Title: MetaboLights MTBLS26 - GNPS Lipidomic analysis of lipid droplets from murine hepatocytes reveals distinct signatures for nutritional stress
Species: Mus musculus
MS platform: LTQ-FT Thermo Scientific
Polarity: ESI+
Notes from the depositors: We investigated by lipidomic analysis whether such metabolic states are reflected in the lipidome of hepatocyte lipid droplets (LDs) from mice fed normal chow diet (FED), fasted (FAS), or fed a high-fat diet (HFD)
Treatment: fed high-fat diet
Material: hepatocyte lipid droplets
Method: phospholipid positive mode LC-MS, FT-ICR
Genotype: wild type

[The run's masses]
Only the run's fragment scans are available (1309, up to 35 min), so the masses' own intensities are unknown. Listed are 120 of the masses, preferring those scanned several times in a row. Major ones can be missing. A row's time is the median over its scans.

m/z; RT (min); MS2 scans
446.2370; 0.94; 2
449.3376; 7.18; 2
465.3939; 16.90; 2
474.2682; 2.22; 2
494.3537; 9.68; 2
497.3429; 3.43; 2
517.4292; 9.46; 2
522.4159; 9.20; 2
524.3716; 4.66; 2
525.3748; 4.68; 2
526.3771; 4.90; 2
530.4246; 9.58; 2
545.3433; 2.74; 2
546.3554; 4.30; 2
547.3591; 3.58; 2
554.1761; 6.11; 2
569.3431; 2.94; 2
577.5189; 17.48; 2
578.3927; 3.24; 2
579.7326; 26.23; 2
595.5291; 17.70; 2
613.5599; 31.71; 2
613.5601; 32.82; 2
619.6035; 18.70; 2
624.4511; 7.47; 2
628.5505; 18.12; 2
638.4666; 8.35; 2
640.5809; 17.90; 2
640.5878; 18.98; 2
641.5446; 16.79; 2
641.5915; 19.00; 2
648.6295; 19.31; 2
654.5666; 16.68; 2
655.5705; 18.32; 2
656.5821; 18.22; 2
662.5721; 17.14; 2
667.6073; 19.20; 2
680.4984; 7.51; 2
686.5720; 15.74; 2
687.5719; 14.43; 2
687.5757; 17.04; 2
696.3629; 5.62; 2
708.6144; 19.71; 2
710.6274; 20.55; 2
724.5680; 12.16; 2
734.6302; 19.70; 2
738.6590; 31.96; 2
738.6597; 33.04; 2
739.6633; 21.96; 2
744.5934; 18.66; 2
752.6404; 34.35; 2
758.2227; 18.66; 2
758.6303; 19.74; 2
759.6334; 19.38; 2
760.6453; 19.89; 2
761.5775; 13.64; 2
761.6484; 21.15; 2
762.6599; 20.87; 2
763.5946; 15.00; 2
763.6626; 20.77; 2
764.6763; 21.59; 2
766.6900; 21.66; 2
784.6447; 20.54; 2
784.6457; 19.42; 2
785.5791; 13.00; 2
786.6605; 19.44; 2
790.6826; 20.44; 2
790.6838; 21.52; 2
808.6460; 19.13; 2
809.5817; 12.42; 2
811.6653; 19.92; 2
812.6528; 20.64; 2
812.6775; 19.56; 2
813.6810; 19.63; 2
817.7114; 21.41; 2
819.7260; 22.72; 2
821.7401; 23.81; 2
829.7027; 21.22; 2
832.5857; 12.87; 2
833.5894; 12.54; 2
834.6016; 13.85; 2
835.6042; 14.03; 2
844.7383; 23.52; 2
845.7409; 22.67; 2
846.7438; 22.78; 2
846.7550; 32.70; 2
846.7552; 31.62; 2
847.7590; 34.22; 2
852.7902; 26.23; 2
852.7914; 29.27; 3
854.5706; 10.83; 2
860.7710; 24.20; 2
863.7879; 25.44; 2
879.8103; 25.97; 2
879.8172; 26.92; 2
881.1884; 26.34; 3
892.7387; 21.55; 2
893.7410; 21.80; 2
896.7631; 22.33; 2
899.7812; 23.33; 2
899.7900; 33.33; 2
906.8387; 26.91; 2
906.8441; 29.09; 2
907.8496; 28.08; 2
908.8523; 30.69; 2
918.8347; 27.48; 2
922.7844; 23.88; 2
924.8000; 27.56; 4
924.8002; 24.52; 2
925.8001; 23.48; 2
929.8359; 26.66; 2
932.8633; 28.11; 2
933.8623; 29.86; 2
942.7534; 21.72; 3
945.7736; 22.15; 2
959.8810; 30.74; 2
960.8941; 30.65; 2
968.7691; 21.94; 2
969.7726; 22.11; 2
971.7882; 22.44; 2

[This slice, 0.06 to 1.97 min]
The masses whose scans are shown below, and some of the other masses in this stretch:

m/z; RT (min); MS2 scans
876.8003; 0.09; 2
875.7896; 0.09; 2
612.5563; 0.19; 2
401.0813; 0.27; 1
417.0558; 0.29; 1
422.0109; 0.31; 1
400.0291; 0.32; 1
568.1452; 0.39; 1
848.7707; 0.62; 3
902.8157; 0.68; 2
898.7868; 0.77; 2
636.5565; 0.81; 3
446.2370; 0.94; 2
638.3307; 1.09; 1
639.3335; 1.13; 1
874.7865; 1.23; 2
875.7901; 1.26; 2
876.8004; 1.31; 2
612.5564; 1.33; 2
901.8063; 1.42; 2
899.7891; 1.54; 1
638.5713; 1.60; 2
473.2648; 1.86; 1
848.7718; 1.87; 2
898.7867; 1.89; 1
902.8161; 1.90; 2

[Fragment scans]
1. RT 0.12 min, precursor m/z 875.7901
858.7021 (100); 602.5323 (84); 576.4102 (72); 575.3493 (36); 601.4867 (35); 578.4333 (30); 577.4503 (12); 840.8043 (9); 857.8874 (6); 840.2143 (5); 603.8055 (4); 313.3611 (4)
Ion formula probably C55H104NO6+. The selected precursor is its M+1 isotope peak.

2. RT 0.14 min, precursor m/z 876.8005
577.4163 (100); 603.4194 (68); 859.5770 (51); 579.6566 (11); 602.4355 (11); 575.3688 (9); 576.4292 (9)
Ion formula probably C55H106NO6+. Much of the strong signal is not assigned to this ion.

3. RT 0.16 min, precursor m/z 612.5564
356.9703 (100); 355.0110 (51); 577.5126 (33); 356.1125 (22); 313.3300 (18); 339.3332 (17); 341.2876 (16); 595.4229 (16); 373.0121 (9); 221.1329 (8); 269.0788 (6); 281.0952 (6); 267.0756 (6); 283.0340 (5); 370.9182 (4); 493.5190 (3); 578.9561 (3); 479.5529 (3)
Ion formula probably C37H74NO5+. Much of the strong signal is not assigned to this ion.

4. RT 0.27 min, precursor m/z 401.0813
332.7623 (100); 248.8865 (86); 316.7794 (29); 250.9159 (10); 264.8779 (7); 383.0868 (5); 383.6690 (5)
Reads as inorganic or metal-containing ion. (p = 0.65)

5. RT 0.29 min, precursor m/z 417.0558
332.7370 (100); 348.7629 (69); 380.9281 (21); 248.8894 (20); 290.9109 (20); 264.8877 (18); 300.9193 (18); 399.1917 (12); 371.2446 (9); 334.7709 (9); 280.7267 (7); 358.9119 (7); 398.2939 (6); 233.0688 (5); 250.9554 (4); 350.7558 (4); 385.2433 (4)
Reads as inorganic or metal-containing ion. (p = 0.65)

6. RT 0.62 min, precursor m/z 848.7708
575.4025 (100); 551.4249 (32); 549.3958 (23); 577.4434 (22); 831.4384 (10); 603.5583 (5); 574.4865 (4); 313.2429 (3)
Ion formula probably C53H102NO6+. Much of the strong signal is not assigned to this ion.

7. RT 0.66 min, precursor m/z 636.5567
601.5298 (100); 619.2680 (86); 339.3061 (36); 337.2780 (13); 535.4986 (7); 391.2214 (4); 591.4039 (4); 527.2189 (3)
Ion formula probably C39H74NO5+. Much of the strong signal is not assigned to this ion.

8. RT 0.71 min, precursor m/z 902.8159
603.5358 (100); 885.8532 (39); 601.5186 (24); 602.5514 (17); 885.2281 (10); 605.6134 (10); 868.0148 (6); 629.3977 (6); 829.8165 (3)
Ion C57H108NO6+, likely [M+NH4]+ of C57H104O6; structure open. (p = 1.00). Class: Glycerolipids.
Assigned peaks:
601.5186: C39H69O4+
602.5514: C39H72NO3+
603.5358: C39H71O4+

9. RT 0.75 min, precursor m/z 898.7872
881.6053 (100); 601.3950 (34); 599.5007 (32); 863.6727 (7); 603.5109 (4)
Ion formula probably C57H104NO6+. Much of the strong signal is not assigned to this ion.

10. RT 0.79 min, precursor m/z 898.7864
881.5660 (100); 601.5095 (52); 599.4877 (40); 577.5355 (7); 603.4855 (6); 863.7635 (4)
Composition C57H104NO6+; not identified further. Much of the strong signal is not assigned to this ion.

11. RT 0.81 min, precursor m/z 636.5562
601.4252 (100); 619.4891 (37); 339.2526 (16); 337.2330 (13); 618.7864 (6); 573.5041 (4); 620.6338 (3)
Ion formula probably C39H74NO5+. This scan alone may not settle the call. Much of the strong signal is not assigned to this ion.

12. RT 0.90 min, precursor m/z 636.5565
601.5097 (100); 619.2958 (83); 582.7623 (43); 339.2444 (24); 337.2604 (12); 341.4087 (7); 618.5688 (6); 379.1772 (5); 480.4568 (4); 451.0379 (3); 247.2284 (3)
Ion formula probably C39H74NO5+. This scan alone may not settle the call. Much of the strong signal is not assigned to this ion.

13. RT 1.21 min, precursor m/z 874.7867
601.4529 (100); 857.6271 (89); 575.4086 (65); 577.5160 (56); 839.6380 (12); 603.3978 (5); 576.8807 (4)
Ion formula probably C55H104NO6+. Much of the strong signal is not assigned to this ion.

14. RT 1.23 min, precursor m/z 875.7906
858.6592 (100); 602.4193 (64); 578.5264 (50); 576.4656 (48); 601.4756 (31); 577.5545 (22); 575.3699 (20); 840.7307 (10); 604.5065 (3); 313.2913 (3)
Ion formula probably C55H104NO6+. The selected precursor is its M+1 isotope peak.

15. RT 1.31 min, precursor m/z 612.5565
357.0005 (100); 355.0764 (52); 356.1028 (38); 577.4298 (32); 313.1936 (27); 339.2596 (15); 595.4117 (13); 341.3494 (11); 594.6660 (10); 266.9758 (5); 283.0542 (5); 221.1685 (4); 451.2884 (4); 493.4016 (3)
Ion formula probably C37H74NO5+. This scan alone may not settle the call. Much of the strong signal is not assigned to this ion.

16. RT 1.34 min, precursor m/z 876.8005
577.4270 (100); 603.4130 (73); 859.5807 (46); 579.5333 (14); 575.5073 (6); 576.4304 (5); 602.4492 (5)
Ion formula probably C55H106NO6+. Much of the strong signal is not assigned to this ion.

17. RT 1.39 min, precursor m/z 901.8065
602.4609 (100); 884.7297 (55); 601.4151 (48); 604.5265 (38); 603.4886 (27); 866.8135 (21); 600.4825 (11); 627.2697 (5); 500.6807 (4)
Ion formula probably C57H106NO6+. The selected precursor is its M+1 isotope peak.

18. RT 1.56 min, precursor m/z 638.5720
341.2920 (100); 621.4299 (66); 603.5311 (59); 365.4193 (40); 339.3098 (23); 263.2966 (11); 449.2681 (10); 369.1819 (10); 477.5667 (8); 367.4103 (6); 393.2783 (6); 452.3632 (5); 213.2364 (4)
Ion formula probably C39H76NO5+. (p = 0.53).
Assigned peaks:
603.5311: C39H71O4+ loss of H2O + NH3

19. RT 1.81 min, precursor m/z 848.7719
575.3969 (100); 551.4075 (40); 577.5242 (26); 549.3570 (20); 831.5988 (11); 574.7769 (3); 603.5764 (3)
Ion formula probably C53H102NO6+. Much of the strong signal is not assigned to this ion.

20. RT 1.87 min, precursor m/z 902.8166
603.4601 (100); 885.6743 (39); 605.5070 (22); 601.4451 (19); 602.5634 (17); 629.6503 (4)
Ion formula probably C57H108NO6+. Much of the strong signal is not assigned to this ion.

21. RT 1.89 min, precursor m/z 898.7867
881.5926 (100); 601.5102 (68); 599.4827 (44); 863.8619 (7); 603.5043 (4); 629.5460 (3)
Ion formula probably C57H104NO6+. Much of the strong signal is not assigned to this ion.

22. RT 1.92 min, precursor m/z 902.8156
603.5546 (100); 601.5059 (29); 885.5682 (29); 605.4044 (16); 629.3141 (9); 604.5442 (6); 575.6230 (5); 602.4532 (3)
Ion formula probably C57H108NO6+. (p = 0.82).
Assigned peaks:
603.5546: C36H75O6+

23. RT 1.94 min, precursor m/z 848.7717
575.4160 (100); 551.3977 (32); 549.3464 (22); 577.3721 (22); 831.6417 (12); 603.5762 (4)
Ion formula probably C53H102NO6+. This scan alone may not settle the call. Much of the strong signal is not assigned to this ion.

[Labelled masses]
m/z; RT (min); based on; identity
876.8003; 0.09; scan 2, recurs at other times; tentatively C55H106NO6+ (the spectrum may be mixed) (perhaps background, or a peak's tail)
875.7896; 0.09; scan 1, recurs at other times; perhaps an isotope peak of C55H104NO6+ (perhaps background, or a peak's tail)
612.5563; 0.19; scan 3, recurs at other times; tentatively C37H74NO5+ (the spectrum may be mixed) (perhaps background, or a peak's tail)
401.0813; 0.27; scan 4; probably an inorganic or metal-containing ion
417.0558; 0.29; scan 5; probably an inorganic or metal-containing ion
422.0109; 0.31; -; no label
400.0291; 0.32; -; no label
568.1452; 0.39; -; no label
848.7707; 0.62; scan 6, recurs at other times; tentatively C53H102NO6+ (the spectrum may be mixed) (perhaps background, or a peak's tail)
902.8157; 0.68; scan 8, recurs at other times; probably C57H104O6 [M+NH4]+ (perhaps background, or a peak's tail)
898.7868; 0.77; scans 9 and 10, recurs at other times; tentatively C57H104NO6+ (the spectrum may be mixed) (perhaps background, or a peak's tail)
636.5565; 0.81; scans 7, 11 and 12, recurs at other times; tentatively C39H74NO5+ (the spectrum may be mixed) (perhaps background, or a peak's tail)
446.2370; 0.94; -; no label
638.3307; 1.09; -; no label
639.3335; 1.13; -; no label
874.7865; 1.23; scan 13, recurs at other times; tentatively C55H104NO6+ (the spectrum may be mixed) (perhaps background, or a peak's tail)
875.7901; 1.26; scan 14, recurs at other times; perhaps an isotope peak of C55H104NO6+ (perhaps background, or a peak's tail)
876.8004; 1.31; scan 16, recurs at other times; tentatively C55H106NO6+ (the spectrum may be mixed) (perhaps background, or a peak's tail)
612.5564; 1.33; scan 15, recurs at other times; tentatively C37H74NO5+ (the spectrum may be mixed) (perhaps background, or a peak's tail)
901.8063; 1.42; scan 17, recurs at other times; perhaps an isotope peak of C57H106NO6+ (perhaps background, or a peak's tail)
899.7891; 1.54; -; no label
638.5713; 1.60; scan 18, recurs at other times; tentatively C39H76NO5+ (perhaps background, or a peak's tail)
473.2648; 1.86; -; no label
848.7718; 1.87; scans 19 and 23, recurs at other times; tentatively C53H102NO6+ (the spectrum may be mixed) (perhaps background, or a peak's tail)
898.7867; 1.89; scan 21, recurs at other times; tentatively C57H104NO6+ (the spectrum may be mixed) (perhaps background, or a peak's tail)
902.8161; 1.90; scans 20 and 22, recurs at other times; tentatively C57H108NO6+ (the spectrum may be mixed) (perhaps background, or a peak's tail)